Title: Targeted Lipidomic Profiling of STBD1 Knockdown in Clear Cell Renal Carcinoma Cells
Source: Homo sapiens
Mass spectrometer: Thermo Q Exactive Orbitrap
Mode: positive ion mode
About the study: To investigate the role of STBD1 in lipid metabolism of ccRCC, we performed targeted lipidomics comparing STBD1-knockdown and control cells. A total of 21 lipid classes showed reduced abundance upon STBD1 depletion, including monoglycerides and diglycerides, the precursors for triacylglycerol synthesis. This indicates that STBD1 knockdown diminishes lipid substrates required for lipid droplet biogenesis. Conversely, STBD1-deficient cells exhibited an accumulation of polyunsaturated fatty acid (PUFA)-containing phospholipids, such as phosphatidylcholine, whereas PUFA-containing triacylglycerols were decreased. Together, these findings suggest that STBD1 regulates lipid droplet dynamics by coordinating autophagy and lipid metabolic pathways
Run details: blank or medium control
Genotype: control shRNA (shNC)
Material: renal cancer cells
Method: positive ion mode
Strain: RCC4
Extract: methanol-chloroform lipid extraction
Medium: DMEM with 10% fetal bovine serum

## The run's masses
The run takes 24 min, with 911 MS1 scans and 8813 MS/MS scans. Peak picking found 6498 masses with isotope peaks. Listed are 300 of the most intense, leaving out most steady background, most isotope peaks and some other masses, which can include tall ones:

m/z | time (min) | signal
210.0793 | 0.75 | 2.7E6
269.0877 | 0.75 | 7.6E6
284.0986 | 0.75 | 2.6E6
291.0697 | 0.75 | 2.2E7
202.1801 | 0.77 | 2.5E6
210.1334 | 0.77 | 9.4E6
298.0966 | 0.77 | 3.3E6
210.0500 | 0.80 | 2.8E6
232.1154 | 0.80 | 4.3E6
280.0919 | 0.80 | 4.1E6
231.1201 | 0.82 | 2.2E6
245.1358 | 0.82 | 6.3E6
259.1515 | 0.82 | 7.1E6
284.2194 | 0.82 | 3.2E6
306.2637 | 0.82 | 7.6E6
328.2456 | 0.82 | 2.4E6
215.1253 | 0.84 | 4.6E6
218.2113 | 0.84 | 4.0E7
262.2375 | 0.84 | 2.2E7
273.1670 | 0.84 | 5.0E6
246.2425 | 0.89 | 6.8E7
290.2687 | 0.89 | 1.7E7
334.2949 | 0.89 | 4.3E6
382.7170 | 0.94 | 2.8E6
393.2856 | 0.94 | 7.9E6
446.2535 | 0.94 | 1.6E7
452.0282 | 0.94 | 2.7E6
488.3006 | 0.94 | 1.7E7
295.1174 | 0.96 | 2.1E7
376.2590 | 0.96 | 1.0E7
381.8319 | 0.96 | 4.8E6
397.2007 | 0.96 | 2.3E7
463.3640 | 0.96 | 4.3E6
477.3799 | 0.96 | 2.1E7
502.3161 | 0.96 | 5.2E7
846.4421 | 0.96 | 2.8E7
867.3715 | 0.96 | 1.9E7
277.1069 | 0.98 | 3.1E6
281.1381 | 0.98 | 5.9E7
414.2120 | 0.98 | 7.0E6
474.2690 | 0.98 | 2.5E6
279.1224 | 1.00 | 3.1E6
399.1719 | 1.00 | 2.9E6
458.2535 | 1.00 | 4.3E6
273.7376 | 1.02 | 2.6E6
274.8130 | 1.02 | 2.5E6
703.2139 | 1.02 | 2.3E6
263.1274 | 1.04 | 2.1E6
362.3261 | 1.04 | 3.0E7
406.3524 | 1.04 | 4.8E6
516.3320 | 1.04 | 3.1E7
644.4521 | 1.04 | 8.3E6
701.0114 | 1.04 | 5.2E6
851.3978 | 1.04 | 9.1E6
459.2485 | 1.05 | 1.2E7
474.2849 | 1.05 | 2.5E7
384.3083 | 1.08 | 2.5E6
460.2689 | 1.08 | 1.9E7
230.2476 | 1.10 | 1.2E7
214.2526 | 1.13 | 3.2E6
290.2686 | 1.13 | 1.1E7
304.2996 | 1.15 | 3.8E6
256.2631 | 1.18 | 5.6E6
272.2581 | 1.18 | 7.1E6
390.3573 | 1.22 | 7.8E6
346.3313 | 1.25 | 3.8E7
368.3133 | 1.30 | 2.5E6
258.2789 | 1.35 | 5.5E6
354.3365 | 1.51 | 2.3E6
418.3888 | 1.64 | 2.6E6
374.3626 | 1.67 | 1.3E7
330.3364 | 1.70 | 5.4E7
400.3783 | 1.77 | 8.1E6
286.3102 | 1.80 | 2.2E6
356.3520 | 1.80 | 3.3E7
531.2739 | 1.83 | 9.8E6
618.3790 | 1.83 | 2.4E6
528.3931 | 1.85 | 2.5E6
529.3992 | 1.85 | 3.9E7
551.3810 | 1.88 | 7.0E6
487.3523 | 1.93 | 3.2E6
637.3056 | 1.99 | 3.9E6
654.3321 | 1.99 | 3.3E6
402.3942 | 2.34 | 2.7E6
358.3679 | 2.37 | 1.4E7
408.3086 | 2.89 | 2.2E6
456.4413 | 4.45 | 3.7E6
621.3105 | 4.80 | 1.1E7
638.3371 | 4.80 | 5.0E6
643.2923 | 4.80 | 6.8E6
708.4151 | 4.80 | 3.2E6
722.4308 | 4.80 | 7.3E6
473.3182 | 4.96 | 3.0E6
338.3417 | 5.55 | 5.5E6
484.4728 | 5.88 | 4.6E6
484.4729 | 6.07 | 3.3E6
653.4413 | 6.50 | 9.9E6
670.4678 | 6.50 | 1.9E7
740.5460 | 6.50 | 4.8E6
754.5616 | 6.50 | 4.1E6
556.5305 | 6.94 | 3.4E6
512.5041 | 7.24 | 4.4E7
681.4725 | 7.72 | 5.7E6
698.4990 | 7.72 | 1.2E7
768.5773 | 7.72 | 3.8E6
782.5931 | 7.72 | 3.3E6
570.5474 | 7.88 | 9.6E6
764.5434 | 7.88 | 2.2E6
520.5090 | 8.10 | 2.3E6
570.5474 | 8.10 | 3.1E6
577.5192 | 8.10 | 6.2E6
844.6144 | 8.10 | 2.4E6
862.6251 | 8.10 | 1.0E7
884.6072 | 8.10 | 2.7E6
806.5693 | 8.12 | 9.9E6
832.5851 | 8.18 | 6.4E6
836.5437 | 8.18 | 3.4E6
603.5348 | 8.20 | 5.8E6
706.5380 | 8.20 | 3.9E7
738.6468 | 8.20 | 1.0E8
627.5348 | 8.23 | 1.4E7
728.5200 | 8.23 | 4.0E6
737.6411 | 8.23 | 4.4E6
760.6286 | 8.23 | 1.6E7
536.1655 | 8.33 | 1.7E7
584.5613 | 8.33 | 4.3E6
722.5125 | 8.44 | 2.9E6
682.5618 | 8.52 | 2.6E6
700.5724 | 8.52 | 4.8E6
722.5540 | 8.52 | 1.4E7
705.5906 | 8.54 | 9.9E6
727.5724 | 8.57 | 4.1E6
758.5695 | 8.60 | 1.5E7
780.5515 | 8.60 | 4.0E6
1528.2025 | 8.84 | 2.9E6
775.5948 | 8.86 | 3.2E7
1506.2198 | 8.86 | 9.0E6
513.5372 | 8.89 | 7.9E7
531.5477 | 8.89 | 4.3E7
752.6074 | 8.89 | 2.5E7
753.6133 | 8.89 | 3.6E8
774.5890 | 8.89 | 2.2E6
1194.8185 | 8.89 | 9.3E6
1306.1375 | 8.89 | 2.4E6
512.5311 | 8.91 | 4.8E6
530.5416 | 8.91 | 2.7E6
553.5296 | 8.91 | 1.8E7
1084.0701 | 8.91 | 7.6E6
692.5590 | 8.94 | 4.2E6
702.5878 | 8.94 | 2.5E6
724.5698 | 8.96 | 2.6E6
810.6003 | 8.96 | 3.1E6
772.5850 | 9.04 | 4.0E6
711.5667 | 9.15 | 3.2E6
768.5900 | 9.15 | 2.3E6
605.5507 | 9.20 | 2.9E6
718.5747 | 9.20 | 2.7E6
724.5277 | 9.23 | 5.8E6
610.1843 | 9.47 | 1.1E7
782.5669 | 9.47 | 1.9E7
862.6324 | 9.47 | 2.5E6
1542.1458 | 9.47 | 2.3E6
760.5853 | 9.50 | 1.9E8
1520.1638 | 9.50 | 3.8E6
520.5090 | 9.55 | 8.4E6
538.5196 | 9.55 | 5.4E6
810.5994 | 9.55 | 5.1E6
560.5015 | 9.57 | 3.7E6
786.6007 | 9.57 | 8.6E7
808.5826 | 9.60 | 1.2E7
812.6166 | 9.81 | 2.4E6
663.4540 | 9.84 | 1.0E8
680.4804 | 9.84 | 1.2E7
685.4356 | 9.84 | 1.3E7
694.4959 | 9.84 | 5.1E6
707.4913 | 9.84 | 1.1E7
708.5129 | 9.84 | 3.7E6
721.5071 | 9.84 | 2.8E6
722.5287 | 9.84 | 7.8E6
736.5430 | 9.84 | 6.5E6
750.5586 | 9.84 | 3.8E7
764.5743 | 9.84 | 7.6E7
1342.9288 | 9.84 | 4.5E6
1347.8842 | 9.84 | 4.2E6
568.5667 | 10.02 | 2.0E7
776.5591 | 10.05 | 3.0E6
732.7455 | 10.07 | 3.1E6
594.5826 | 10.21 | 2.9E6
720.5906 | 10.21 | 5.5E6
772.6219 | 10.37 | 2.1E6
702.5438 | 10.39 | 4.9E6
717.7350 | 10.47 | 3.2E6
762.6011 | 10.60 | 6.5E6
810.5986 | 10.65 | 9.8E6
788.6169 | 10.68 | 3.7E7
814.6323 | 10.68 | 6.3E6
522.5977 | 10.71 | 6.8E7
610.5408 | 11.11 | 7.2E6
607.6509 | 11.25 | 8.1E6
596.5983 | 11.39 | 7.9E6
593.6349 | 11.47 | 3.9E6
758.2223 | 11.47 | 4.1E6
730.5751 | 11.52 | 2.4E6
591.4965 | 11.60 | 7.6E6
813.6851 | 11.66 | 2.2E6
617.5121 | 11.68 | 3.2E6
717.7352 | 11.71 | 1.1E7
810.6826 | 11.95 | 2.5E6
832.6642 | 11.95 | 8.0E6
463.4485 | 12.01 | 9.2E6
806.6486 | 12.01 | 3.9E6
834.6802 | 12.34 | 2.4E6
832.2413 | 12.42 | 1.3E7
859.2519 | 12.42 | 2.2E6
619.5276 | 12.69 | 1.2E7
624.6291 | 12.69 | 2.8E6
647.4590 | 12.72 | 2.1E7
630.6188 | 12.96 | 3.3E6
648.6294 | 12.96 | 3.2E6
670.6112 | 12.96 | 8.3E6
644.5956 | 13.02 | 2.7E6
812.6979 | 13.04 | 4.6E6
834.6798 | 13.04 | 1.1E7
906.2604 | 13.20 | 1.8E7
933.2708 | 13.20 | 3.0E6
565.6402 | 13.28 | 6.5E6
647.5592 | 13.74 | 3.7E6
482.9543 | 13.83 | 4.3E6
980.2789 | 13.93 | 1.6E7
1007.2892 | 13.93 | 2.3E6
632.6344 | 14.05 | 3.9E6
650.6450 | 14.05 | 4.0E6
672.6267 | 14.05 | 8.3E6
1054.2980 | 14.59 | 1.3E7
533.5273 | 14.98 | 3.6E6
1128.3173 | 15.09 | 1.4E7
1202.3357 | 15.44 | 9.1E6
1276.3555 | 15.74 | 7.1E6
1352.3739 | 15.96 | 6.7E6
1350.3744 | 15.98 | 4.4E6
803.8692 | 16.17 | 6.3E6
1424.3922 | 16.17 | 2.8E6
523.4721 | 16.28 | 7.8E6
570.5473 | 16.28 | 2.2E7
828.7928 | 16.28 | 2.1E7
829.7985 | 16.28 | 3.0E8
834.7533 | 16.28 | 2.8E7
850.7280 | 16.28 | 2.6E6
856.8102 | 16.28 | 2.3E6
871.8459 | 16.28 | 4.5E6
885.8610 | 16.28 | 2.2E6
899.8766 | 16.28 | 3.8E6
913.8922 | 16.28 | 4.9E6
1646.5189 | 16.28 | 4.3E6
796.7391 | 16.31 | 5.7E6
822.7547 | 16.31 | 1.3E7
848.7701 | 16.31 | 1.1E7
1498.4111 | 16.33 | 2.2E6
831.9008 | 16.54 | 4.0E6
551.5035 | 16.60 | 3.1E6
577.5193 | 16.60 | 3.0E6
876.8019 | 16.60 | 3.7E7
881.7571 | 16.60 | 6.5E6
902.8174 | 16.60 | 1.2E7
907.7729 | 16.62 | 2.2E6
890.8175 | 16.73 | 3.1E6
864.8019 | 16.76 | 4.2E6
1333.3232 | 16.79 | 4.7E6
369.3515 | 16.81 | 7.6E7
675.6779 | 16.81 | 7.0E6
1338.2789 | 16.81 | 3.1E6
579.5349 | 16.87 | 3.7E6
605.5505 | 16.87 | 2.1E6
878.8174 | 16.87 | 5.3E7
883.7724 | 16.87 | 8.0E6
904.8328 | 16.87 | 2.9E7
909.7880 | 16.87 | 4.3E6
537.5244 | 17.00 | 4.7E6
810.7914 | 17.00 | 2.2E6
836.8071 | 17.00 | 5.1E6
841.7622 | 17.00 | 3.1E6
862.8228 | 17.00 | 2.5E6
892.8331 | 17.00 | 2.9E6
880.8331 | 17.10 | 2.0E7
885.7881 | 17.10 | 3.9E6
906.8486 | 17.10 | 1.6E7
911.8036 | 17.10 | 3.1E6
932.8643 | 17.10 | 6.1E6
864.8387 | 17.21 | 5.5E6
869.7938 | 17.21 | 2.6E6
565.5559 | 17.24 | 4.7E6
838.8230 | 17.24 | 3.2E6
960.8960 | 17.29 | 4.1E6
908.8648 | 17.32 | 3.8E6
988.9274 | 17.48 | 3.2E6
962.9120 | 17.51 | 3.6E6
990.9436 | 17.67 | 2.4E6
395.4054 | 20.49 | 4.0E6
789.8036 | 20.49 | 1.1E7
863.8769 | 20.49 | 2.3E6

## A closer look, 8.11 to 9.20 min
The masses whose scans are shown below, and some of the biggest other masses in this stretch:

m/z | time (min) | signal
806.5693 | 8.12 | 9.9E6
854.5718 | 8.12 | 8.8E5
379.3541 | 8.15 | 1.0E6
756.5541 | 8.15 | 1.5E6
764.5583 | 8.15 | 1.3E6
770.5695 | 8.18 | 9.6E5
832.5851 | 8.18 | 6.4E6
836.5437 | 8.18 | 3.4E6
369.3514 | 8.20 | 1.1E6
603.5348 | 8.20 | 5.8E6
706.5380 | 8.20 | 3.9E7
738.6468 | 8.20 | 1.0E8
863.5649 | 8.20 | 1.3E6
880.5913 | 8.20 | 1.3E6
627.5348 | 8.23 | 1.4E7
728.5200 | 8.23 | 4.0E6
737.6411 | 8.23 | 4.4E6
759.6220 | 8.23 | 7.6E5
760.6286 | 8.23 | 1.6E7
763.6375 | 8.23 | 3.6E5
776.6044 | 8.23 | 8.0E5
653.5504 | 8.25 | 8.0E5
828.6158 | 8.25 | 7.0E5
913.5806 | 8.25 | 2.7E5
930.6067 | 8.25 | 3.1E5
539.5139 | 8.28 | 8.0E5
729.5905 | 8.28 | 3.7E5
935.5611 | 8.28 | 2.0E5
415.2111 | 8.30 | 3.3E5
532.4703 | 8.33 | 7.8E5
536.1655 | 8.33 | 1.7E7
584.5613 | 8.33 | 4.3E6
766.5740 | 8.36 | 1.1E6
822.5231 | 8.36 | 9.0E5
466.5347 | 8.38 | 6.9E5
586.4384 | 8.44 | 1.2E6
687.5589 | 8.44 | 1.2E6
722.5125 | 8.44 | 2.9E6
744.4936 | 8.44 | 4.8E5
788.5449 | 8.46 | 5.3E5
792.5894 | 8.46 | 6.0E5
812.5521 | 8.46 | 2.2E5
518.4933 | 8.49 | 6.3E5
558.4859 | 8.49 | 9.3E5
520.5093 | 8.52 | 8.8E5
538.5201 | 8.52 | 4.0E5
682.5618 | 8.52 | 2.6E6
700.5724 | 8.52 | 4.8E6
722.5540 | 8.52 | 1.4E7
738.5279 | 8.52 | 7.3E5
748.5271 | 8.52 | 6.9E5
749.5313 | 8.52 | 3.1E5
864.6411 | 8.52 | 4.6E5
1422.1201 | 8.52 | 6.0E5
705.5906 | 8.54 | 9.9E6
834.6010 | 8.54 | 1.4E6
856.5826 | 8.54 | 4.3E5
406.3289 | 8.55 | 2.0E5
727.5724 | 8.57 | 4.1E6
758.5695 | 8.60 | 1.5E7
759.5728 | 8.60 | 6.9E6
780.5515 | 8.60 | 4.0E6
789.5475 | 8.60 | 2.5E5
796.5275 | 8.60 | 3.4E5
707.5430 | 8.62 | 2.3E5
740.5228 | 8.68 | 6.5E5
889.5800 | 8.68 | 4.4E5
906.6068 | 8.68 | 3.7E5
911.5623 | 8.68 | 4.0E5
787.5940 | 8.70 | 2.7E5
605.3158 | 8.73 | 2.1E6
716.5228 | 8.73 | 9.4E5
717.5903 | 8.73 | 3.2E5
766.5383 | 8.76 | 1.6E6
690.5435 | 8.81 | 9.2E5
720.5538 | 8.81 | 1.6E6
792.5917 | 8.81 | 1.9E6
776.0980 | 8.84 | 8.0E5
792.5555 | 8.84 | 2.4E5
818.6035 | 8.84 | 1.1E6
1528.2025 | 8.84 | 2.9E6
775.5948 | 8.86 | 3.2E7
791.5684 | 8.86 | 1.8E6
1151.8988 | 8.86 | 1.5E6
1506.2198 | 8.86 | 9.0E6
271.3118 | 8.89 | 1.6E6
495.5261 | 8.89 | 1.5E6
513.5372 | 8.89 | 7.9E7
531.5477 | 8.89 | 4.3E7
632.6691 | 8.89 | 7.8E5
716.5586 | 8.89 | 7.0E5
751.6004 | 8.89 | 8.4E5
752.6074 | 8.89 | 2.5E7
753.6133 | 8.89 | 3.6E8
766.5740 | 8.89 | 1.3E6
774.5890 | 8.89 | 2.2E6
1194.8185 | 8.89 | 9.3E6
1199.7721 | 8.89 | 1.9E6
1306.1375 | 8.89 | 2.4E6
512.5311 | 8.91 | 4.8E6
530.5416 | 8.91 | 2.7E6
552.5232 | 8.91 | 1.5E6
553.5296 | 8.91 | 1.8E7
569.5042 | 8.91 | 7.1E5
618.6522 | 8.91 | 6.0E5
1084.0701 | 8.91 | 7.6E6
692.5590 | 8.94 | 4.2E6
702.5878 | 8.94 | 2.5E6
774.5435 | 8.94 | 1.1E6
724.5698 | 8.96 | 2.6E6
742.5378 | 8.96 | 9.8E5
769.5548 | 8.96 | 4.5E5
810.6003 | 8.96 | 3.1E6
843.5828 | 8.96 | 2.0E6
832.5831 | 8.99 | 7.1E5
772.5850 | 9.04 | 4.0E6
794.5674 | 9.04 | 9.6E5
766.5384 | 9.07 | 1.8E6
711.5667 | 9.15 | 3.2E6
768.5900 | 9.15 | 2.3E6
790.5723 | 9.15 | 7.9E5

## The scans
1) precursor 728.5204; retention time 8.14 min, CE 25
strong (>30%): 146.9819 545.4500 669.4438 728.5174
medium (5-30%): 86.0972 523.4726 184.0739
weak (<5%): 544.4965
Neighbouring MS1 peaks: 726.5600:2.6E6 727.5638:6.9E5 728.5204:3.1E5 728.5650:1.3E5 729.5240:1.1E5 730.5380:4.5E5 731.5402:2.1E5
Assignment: Likely formula C38H76NO8P ([M+Na]+, ion C38H76NNaO8P+). Likely class: Glycerophospholipids.
Peaks: 728.5174 C38H76NNaO8P+ precursor | 523.4726 C31H64NaO4+ | 146.9819 C2H5NaO4P+ | 86.0972 C5H12N+

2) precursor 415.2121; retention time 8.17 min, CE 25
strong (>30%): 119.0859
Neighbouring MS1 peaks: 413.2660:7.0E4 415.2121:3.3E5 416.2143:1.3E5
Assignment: Ion formula probably C24H31O6+.
Candidates, with the chance of each: 0.30 Schizandrin, COc1cc2c(c(OC)c1OC)-c1c(cc(OC)c(OC)c1OC)CC(C)(O)C(C)C2 as [M+H-H2O]+ | 0.03 CCc1ccc(C2OC3COC(c4ccc(CC)cc4)OC3C(C(O)CO)O2)cc1 as [M+H]+ | 0.67 not listed
Peaks: 119.0859 C9H11+

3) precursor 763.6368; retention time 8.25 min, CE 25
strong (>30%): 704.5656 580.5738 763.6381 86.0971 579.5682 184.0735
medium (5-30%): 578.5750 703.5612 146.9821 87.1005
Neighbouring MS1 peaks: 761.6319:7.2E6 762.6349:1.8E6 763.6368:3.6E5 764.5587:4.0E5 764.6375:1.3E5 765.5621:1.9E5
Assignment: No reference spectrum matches. Formula: undetermined. Losses from the precursor: C3H9N to 704.5656. Small ions: 86.0971 C5H12N+.

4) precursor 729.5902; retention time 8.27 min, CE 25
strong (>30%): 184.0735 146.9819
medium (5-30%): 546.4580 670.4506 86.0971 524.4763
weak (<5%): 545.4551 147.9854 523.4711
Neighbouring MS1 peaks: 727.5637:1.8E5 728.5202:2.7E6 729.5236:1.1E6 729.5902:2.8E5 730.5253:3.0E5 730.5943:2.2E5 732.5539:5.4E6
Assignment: [M+H]+ of SM 36:2;O2, C41H81N2O6P.
Peaks: 184.0735 C5H15NO4P+ | 86.0971 C5H12N+

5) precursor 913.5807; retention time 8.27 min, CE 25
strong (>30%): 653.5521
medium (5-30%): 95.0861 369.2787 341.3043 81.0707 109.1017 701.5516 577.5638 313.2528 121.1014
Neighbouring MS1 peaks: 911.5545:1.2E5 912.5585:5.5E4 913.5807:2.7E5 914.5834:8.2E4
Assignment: Likely formula C49H85O13P ([M+H]+, ion C49H86O13P+). Likely class: Glycerophospholipids.
Peaks: 369.2787 C18H42O5P+ | 121.1014 C9H13+ | 109.1017 C8H13+ | 95.0861 C7H11+ | 81.0707 C6H9+

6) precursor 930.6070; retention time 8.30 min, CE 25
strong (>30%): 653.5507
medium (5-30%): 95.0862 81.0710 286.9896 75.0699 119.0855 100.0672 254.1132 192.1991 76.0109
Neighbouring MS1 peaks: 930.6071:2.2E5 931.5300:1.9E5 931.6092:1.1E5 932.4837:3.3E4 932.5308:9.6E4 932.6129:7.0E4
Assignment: Comes out with scan 5, and together they fit one molecule, C49H85O13P, as [M+H]+ there and [M+NH4]+ here. Level 3: PI 40:5 | C49H85O13P | [M+NH4]+.
Peaks: 653.5507 C36H78O7P+ | 119.0855 C9H11+ | 95.0862 C7H11+ | 81.0710 C6H9+

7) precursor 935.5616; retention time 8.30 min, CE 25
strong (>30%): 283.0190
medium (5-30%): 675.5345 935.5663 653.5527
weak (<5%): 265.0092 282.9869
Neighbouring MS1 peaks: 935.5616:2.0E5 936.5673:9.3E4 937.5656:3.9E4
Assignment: Appears at about the same time as scan 6, and the two masses fit one molecule, C49H85O13P, as [M+NH4]+ there and [M+Na]+ here. That would make the ion C49H85NaO13P+.

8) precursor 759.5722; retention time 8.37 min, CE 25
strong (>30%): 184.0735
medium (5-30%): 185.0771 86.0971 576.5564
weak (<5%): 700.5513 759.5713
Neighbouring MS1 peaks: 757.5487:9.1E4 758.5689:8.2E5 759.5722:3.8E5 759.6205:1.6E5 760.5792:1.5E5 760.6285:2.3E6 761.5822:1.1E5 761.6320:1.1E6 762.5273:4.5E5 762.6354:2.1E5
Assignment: [M+H]+ of PC 34:2, C42H80NO8P. The selected precursor is its M+1 isotope peak.

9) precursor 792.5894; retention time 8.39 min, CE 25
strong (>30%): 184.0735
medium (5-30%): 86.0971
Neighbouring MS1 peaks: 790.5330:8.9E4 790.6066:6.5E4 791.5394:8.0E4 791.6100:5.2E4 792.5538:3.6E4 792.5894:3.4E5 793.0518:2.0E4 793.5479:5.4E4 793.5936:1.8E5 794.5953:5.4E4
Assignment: [M+H]+ of PC O-38:6, C46H82NO7P.
Peaks: 184.0735 C5H15NO4P+ | 86.0971 C5H12N+

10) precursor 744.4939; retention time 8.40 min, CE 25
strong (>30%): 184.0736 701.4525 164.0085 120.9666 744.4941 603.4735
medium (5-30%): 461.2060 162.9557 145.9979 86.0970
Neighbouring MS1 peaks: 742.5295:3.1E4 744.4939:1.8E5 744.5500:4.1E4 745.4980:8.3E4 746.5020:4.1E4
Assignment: Ion formula C41H72NNaO7P+; adduct and structure open. Likely class: Glycerophospholipids.
Peaks: 744.4941 C41H72NNaO7P+ precursor | 164.0085 C2H8NNaO4P+ | 145.9979 C2H6NNaO3P+ | 86.0970 C5H12N+

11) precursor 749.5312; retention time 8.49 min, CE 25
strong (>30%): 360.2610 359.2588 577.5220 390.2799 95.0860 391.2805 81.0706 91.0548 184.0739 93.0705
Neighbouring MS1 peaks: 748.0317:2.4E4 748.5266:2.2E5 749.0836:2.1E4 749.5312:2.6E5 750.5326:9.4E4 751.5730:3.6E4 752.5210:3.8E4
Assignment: Ion formula C43H75NO7P+; adduct and structure open. Likely class: Glycerophospholipids. The selected precursor is its M+1 isotope peak.

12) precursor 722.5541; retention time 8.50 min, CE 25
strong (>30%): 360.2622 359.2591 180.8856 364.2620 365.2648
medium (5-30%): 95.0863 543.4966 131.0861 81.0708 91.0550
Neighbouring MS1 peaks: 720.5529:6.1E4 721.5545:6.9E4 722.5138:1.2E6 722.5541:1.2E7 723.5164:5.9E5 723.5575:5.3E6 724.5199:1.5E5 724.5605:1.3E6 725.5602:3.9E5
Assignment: Ion formula C40H77NNaO8+; adduct and structure open. Likely class: Sphingolipids. Another ion of the same compound would help confirm this.
Peaks: 359.2591 C23H35O3+ | 131.0861 C10H11+ | 95.0863 C7H11+ | 91.0550 C7H7+ | 81.0708 C6H9+

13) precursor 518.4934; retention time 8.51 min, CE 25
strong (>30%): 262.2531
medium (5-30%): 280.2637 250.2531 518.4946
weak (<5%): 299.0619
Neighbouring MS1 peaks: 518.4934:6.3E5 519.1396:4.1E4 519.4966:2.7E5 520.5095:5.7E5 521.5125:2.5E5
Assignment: Ion formula C34H64NO2+; adduct and structure open.

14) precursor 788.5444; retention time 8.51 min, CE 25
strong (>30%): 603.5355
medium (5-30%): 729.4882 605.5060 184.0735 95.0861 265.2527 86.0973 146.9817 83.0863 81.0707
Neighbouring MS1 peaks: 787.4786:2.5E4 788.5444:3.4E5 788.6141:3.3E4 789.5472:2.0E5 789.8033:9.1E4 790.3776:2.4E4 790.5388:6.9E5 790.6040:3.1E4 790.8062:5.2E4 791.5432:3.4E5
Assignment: Ion formula C42H79NO10P+; adduct and structure open.

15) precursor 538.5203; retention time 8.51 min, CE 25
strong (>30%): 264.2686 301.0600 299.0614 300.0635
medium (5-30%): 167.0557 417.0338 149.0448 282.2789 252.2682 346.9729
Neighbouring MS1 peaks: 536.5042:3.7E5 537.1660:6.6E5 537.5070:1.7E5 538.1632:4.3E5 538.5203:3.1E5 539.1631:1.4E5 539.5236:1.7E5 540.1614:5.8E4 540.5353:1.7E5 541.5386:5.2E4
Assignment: Ion formula C34H68NO3+; adduct and structure open. Some main peaks are unassigned, so the spectrum may be mixed. The spectrum may be mixed.

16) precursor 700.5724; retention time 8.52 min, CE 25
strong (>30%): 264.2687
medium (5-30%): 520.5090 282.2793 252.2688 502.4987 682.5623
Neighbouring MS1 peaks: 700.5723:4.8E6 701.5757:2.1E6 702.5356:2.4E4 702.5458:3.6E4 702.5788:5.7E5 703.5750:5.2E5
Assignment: Appears at about the same time as scan 12, and the two masses fit one molecule, C40H77NO8, as [M+Na]+ there and [M+H]+ here. [M+H]+ of HexCer 18:1;O2/16:0, C40H77NO8 (rule-based lipid annotation).

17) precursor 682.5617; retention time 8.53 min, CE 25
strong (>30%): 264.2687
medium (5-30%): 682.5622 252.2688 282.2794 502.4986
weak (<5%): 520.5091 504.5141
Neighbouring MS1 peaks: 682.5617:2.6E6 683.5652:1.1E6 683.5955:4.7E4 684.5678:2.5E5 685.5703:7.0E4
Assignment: Elutes with scan 16, and the two masses fit one molecule, C40H77NO8, as [M+H]+ there and [M+H-H2O]+ here. So this ion is probably C40H76NO7+.

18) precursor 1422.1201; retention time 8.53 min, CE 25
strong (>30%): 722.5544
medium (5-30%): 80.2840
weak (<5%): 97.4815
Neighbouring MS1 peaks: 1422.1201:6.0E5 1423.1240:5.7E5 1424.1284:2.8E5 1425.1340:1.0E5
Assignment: Appears at about the same time as scan 16, and the two masses fit one molecule, C40H77NO8, as [M+H]+ there and [2M+Na]+ here. The ion is then C80H154N2NaO16+.

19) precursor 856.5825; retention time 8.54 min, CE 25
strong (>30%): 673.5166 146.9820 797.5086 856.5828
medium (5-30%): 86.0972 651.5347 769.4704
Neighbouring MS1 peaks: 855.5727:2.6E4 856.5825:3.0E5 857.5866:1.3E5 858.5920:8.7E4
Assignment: A weak lead: PC 40:6, C48H84NO8P, [M+Na]+.
Peaks: 856.5828 C48H84NNaO8P+ precursor | 146.9820 C2H5NaO4P+ | 86.0972 C5H12N+

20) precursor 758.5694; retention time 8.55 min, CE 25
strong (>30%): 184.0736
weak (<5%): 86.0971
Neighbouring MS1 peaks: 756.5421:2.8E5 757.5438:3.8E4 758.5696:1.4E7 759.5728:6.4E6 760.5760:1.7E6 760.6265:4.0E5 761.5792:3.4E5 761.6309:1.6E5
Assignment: [M+H]+ of PC 34:2, C42H80NO8P.
Peaks: 184.0736 C5H15NO4P+ | 86.0971 C5H12N+

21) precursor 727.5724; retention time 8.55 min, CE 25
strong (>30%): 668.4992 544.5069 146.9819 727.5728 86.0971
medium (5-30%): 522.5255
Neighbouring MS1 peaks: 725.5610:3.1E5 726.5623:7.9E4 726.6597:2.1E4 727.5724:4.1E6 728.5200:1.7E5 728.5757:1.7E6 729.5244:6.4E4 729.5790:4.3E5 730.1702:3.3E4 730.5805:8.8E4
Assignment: Ion formula C39H81N2NaO6P+; adduct and structure open.

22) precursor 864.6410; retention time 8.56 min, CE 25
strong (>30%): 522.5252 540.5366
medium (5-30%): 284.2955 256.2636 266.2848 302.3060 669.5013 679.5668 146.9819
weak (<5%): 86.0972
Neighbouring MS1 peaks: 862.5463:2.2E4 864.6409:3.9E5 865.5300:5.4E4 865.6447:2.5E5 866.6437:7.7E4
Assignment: Ion formula C46H90NO13+; adduct and structure open.

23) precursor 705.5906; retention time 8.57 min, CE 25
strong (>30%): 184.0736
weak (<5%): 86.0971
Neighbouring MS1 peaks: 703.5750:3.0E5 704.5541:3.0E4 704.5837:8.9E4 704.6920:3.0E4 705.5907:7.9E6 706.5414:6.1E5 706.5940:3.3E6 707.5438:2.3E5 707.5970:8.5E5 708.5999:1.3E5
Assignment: Ion formula C39H82N2O6P+; adduct and structure open. Likely class: Sphingolipids.
Peaks: 184.0736 C5H15NO4P+ | 86.0971 C5H12N+

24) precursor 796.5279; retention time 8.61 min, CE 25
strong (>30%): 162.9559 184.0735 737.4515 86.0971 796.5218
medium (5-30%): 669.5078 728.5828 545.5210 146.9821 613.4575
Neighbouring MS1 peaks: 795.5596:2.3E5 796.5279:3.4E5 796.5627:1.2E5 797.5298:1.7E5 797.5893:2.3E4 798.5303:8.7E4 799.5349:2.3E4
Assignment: Elutes with scan 20, and the two masses fit one molecule, C42H80NO8P, as [M+H]+ there and [M+K]+ here. That would make the ion C42H80KNO8P+.
Peaks: 796.5218 C42H80KNO8P+ precursor | 545.5210 C36H67NO2+• | 162.9559 C2H5KO4P+ | 86.0971 C5H12N+

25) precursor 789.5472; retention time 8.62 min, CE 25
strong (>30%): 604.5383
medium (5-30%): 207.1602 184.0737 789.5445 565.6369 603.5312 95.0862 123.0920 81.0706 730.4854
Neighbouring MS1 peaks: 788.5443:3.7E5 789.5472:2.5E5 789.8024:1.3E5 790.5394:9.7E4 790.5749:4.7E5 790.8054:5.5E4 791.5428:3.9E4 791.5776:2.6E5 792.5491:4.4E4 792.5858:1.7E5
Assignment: Likely the lipid PS 36:2 (C42H78NO10P, [M+H]+). The selected precursor is its M+1 isotope peak.

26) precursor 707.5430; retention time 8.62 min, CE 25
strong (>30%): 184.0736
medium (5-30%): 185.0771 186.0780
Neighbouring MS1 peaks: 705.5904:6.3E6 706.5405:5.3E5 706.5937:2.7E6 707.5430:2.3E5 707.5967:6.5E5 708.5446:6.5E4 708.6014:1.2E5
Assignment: Likely the lipid PC 30:0 (C38H76NO8P, [M+H]+). The selected precursor is its M+1 isotope peak. The spectrum may be mixed.

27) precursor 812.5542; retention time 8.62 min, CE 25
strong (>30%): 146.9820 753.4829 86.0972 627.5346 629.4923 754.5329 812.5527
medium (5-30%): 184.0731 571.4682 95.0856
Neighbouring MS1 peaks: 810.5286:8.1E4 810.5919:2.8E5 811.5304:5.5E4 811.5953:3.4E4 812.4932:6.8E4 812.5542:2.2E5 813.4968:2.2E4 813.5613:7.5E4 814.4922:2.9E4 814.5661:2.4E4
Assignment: Likely the lipid PC O-38:7 (C46H80NO7P, [M+Na]+). Another ion of the same compound would help confirm this.
Peaks: 812.5527 C46H80NNaO7P+ precursor | 627.5346 C39H72NaO4+ | 146.9820 C2H5NaO4P+ | 95.0856 C7H11+ | 86.0972 C5H12N+

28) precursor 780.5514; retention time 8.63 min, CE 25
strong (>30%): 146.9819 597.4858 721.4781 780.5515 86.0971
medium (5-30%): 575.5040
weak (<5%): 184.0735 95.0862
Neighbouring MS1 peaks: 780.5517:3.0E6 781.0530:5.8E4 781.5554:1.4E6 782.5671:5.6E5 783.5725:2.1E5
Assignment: Elutes with scan 20, and the two masses fit one molecule, C42H80NO8P, as [M+H]+ there and [M+Na]+ here. That would make the ion C42H80NNaO8P+.
Peaks: 780.5515 C42H80NNaO8P+ precursor | 575.5040 C35H68NaO4+ | 146.9819 C2H5NaO4P+ | 86.0971 C5H12N+

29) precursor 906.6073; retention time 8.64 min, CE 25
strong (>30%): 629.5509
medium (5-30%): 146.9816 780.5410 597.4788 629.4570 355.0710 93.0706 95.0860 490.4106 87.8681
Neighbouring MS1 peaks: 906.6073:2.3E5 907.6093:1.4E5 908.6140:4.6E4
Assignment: Ion formula C47H89NO13P+; adduct and structure open.

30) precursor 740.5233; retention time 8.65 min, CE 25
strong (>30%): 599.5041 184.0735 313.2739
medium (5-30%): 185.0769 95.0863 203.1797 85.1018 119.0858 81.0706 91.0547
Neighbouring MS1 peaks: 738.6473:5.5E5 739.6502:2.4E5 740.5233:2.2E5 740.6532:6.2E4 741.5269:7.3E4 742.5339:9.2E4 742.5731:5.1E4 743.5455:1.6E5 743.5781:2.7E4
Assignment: Ion formula C41H75NO8P+; adduct and structure open.

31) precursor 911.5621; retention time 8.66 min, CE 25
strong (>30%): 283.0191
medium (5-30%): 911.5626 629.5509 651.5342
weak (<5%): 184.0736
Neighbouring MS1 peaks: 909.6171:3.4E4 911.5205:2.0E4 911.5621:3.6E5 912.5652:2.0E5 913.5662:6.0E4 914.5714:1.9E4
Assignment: Appears at about the same time as scan 29, and the two masses fit one molecule, C47H85O13P, as [M+NH4]+ there and [M+Na]+ here. The ion is then C47H85NaO13P+.

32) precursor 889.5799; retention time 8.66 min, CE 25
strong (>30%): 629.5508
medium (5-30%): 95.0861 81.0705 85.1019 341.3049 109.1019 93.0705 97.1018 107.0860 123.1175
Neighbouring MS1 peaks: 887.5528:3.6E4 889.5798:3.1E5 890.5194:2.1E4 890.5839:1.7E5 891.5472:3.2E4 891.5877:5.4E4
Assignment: Comes out with scan 29, and together they fit one molecule, C47H85O13P, as [M+NH4]+ there and [M+H]+ here. The ion is then C47H86O13P+.

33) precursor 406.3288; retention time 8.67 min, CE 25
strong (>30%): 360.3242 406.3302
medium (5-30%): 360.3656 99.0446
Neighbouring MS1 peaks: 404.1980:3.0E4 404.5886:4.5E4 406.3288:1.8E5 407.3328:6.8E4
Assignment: Ion formula probably C23H45NNaO3+. A better scan would help confirm this.

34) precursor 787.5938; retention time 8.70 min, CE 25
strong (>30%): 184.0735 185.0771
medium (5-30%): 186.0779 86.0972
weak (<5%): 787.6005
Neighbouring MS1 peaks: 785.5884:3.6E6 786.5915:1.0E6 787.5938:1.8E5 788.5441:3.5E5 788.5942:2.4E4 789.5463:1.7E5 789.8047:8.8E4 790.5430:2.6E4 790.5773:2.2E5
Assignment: Ion formula probably C43H84N2O8P+. Another ion of the same compound would help confirm this.
Peaks: 787.6005 C43H84N2O8P+ precursor | 184.0735 C5H15NO4P+ | 86.0972 C5H12N+

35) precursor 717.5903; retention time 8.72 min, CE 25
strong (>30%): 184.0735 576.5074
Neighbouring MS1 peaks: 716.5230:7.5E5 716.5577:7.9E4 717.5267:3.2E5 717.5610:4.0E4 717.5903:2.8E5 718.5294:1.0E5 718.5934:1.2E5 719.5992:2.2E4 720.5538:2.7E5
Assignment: Likely formula C40H81N2O6P ([M+H]+, ion C40H82N2O6P+). Likely class: Sphingolipids.
Peaks: 184.0735 C5H15NO4P+

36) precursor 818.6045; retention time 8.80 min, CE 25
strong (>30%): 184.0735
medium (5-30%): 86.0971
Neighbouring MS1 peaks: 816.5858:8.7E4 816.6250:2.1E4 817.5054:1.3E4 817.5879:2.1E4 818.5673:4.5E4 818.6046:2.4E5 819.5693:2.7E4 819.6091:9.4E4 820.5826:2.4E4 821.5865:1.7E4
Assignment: Lipid: PC O-40:7 (C48H84NO7P, [M+H]+).
Peaks: 184.0735 C5H15NO4P+ | 86.0971 C5H12N+

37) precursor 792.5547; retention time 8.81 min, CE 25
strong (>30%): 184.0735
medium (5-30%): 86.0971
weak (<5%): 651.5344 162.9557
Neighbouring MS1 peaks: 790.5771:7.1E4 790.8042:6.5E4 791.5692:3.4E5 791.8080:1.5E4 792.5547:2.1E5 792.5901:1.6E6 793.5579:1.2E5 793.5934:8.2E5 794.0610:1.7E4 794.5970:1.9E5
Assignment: Ion formula probably C45H79NO8P+.
Peaks: 184.0735 C5H15NO4P+ | 86.0971 C5H12N+

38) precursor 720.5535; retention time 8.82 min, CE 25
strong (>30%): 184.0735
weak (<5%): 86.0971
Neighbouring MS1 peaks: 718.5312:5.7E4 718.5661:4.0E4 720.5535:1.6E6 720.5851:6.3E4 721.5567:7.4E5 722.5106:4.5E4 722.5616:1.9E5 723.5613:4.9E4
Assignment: Ion formula C39H79NO8P+; adduct and structure open. Likely class: Glycerophospholipids.
Peaks: 184.0735 C5H15NO4P+

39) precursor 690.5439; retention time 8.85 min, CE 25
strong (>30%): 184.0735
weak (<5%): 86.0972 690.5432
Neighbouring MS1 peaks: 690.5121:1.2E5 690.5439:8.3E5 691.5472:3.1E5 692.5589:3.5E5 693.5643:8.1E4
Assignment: Ion formula C38H77NO7P+; adduct and structure open. Likely class: Glycerophospholipids.
Peaks: 690.5432 C38H77NO7P+ precursor | 184.0735 C5H15NO4P+

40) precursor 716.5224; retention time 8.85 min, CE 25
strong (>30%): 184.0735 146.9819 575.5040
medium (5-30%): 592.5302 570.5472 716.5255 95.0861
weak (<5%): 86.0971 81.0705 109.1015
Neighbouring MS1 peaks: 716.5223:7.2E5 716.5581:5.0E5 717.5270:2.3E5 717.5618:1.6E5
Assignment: Ion formula C39H75NO8P+; adduct and structure open. Likely class: Glycerophospholipids.
Peaks: 716.5255 C39H75NO8P+ precursor | 570.5472 C35H72NO4+ | 184.0735 C5H15NO4P+ | 95.0861 C7H11+ | 86.0971 C5H12N+ | 81.0705 C6H9+

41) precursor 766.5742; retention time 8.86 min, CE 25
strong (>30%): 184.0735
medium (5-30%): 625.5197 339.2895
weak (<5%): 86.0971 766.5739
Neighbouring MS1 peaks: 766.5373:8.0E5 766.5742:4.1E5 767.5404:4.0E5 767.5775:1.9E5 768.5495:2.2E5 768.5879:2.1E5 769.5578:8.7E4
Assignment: Ion formula C44H81NO7P+; adduct and structure open. Likely class: Glycerophospholipids.
Peaks: 766.5739 C44H81NO7P+ precursor | 625.5197 C34H74O7P+ | 184.0735 C5H15NO4P+ | 86.0971 C5H12N+

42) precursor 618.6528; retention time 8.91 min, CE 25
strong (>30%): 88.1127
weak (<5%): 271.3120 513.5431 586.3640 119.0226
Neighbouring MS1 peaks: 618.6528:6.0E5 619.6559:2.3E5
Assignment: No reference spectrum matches. Candidate ion formulas, none certain: C42H84NO+ 0.18. Small ions: 88.1127 C5H14N+.

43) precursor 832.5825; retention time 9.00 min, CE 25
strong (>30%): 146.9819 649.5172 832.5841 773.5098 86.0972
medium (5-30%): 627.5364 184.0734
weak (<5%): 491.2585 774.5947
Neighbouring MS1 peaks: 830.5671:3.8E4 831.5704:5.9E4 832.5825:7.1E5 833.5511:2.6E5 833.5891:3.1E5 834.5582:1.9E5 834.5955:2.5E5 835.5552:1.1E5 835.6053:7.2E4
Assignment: Likely formula C46H84NO8P ([M+Na]+, ion C46H84NNaO8P+). Likely class: Glycerophospholipids.
Peaks: 832.5841 C46H84NNaO8P+ precursor | 146.9819 C2H5NaO4P+ | 86.0972 C5H12N+

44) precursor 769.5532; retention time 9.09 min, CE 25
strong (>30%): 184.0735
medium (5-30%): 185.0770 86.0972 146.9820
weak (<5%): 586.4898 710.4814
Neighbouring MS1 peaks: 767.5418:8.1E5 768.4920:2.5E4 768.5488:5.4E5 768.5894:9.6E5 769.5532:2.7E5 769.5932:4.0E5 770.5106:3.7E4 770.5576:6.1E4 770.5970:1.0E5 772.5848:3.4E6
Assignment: Ion formula probably C41H80NNaO8P+. Likely class: Glycerophospholipids. The selected precursor is its M+1 isotope peak. The spectrum may be mixed.

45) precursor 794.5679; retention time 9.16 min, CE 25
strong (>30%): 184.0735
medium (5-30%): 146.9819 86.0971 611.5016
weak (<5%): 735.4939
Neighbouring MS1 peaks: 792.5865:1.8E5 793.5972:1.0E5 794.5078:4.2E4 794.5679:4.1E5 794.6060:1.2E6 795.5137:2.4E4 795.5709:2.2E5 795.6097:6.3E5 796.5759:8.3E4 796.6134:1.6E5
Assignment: Ion formula C43H82NNaO8P+; adduct and structure open. Likely class: Glycerophospholipids. Another ion of the same compound would help confirm this.
Peaks: 146.9819 C2H5NaO4P+ | 86.0971 C5H12N+

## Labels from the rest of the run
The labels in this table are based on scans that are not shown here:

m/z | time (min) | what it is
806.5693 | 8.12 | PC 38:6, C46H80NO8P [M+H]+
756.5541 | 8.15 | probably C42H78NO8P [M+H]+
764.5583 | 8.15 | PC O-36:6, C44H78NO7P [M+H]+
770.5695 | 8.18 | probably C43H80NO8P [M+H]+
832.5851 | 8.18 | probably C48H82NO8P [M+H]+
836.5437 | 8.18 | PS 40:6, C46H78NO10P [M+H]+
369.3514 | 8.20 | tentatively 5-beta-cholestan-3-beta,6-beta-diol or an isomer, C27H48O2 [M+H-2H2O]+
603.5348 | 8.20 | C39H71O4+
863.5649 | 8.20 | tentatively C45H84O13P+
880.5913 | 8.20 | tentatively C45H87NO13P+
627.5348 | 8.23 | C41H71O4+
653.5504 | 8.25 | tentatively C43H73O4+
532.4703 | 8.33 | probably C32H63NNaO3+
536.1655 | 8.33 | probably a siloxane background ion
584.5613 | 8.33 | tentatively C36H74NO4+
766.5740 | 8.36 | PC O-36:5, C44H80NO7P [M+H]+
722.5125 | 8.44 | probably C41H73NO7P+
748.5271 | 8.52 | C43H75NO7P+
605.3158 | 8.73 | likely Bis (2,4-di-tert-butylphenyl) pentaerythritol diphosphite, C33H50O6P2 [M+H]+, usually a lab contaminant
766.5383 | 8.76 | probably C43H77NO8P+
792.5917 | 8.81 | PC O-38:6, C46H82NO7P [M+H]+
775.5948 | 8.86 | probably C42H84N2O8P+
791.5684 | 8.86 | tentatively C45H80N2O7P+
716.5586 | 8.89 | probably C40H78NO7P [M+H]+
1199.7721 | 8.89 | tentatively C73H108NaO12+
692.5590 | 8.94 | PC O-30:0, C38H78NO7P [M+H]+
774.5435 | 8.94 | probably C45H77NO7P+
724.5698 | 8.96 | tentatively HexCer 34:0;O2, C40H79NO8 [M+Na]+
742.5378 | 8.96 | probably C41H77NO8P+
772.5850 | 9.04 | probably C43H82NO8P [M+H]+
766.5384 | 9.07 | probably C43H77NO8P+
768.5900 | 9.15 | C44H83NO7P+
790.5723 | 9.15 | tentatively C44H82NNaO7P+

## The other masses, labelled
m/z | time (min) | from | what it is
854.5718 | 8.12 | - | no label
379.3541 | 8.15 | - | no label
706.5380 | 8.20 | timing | probably [M+H]+ of the molecule that gives 728.5200 (C38H76NO8P)
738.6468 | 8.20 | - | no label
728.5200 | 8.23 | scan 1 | probably C38H76NO8P [M+Na]+
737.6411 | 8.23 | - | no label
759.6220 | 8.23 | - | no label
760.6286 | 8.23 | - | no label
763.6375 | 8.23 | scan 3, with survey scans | probably an isotope peak of 760.6286
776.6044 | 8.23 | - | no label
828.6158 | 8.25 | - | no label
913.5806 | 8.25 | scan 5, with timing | probably [M+H]+ of the molecule that gives 930.6067 (PI 40:5)
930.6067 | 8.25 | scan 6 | PI 40:5, C49H85O13P [M+NH4]+
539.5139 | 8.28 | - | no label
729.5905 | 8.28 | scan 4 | SM 36:2;O2, C41H81N2O6P [M+H]+
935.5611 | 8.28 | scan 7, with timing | probably [M+Na]+ of the molecule that gives 930.6067 (PI 40:5)
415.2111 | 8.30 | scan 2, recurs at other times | tentatively C24H31O6+ (perhaps background, or a peak's tail)
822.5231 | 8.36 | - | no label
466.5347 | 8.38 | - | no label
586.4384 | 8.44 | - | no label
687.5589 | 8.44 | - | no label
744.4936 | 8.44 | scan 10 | C41H72NNaO7P+
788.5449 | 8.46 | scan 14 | probably C42H79NO10P+
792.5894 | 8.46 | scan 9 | PC O-38:6, C46H82NO7P [M+H]+
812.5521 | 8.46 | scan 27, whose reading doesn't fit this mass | no label
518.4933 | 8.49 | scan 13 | probably C34H64NO2+
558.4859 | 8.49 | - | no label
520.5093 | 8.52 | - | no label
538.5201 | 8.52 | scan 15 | probably C34H68NO3+ (the spectrum may be mixed)
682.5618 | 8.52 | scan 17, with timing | probably [M+H-H2O]+ of the molecule that gives 700.5724 (HexCer 18:1;O2/16:0)
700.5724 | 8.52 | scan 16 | HexCer 18:1;O2/16:0, C40H77NO8 [M+H]+
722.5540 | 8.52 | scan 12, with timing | probably [M+Na]+ of the molecule that gives 700.5724 (HexCer 18:1;O2/16:0)
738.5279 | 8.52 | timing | probably [M+K]+ of the molecule that gives 700.5724 (HexCer 18:1;O2/16:0)
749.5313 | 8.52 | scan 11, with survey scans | probably an isotope peak of 748.5271
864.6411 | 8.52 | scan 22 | probably C46H90NO13+
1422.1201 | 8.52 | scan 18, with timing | probably [2M+Na]+ of the molecule that gives 700.5724 (HexCer 18:1;O2/16:0)
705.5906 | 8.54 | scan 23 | C39H82N2O6P+
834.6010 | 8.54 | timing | probably [M+H]+ of the molecule that gives 856.5826 (tentatively PC 40:6)
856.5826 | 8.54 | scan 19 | tentatively PC 40:6, C48H84NO8P [M+Na]+
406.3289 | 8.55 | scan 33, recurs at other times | tentatively C23H45NNaO3+ (perhaps background, or a peak's tail)
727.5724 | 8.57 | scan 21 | probably C39H81N2NaO6P+
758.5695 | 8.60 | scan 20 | PC 34:2, C42H80NO8P [M+H]+
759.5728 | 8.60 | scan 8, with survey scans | probably an isotope peak of 758.5695
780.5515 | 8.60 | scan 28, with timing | probably [M+Na]+ of the molecule that gives 758.5695 (PC 34:2)
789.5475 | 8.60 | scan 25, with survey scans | probably an isotope peak of 788.5449
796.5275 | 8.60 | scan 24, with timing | probably [M+K]+ of the molecule that gives 758.5695 (PC 34:2)
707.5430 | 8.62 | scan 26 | perhaps an isotope peak of C38H77NO8P+
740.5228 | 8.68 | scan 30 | probably C41H75NO8P+
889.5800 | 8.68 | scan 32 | probably C47H86O13P+, which with 911.5623 and 906.6068 fits [M+H]+ of C47H85O13P
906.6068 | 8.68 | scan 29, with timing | probably [M+NH4]+ of the molecule that gives 889.5800 (C47H85O13P)
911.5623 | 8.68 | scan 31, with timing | probably [M+Na]+ of the molecule that gives 889.5800 (C47H85O13P)
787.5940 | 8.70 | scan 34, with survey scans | probably an isotope peak of 784.5849, and not the ion that its scan alone suggests
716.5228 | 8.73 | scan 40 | C39H75NO8P+
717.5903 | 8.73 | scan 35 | probably C40H81N2O6P [M+H]+
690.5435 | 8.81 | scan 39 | C38H77NO7P+
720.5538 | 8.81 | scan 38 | C39H79NO8P+
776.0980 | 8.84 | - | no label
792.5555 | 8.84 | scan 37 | tentatively C45H79NO8P+
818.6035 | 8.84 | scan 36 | PC O-40:7, C48H84NO7P [M+H]+
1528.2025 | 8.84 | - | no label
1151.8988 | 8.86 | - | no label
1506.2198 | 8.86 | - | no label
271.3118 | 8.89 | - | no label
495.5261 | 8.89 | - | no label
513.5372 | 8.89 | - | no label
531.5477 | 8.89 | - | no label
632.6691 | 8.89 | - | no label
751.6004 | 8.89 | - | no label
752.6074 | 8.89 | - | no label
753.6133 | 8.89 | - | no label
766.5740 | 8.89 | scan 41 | C44H81NO7P+
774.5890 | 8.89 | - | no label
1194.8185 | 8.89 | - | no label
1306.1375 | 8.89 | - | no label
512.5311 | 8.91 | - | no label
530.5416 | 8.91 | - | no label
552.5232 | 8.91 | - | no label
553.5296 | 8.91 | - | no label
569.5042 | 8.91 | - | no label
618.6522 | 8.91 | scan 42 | no label
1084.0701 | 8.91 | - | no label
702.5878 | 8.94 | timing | probably [M+H]+ of the molecule that gives 724.5698 (tentatively HexCer 34:0;O2)
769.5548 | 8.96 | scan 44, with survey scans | probably an isotope peak of 768.5504
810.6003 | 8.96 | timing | probably [M+H]+ of the molecule that gives 832.5831 (C46H84NO8P)
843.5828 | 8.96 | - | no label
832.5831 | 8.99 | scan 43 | probably C46H84NO8P [M+Na]+
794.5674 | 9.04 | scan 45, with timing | probably [M+Na]+ of the molecule that gives 772.5850 (C43H82NO8P)
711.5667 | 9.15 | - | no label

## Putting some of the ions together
- At 8.23 min, 2 masses probably come from one molecule, C38H76NO8P: 728.5200 [M+Na]+ and 706.5380 [M+H]+.
- At 8.25 min, 3 masses probably come from one molecule, PI 40:5 (C49H85O13P): 930.6067 [M+NH4]+, 913.5806 [M+H]+ and 935.5611 [M+Na]+.
- At 8.52 min, 5 masses probably come from one molecule, HexCer 18:1;O2/16:0 (C40H77NO8): 700.5724 [M+H]+, 722.5540 [M+Na]+, 738.5279 [M+K]+, 682.5618 [M+H-H2O]+ and 1422.1201 [2M+Na]+.
- At 8.54 min, 2 masses probably come from one molecule, tentatively PC 40:6 (C48H84NO8P): 856.5826 [M+Na]+ and 834.6010 [M+H]+.
- At 8.60 min, 3 masses probably come from one molecule, PC 34:2 (C42H80NO8P): 758.5695 [M+H]+, 780.5515 [M+Na]+ and 796.5275 [M+K]+.
- At 8.68 min, 3 masses probably come from one molecule, C47H85O13P: 889.5800 [M+H]+, 911.5623 [M+Na]+ and 906.6068 [M+NH4]+.
- At 8.96 min, 2 masses probably come from one molecule, tentatively HexCer 34:0;O2 (C40H79NO8): 724.5698 [M+Na]+ and 702.5878 [M+H]+.
- At 8.99 min, 2 masses probably come from one molecule, C46H84NO8P: 832.5831 [M+Na]+ and 810.6003 [M+H]+.
- At 9.04 min, 2 masses probably come from one molecule, C43H82NO8P: 772.5850 [M+H]+ and 794.5674 [M+Na]+.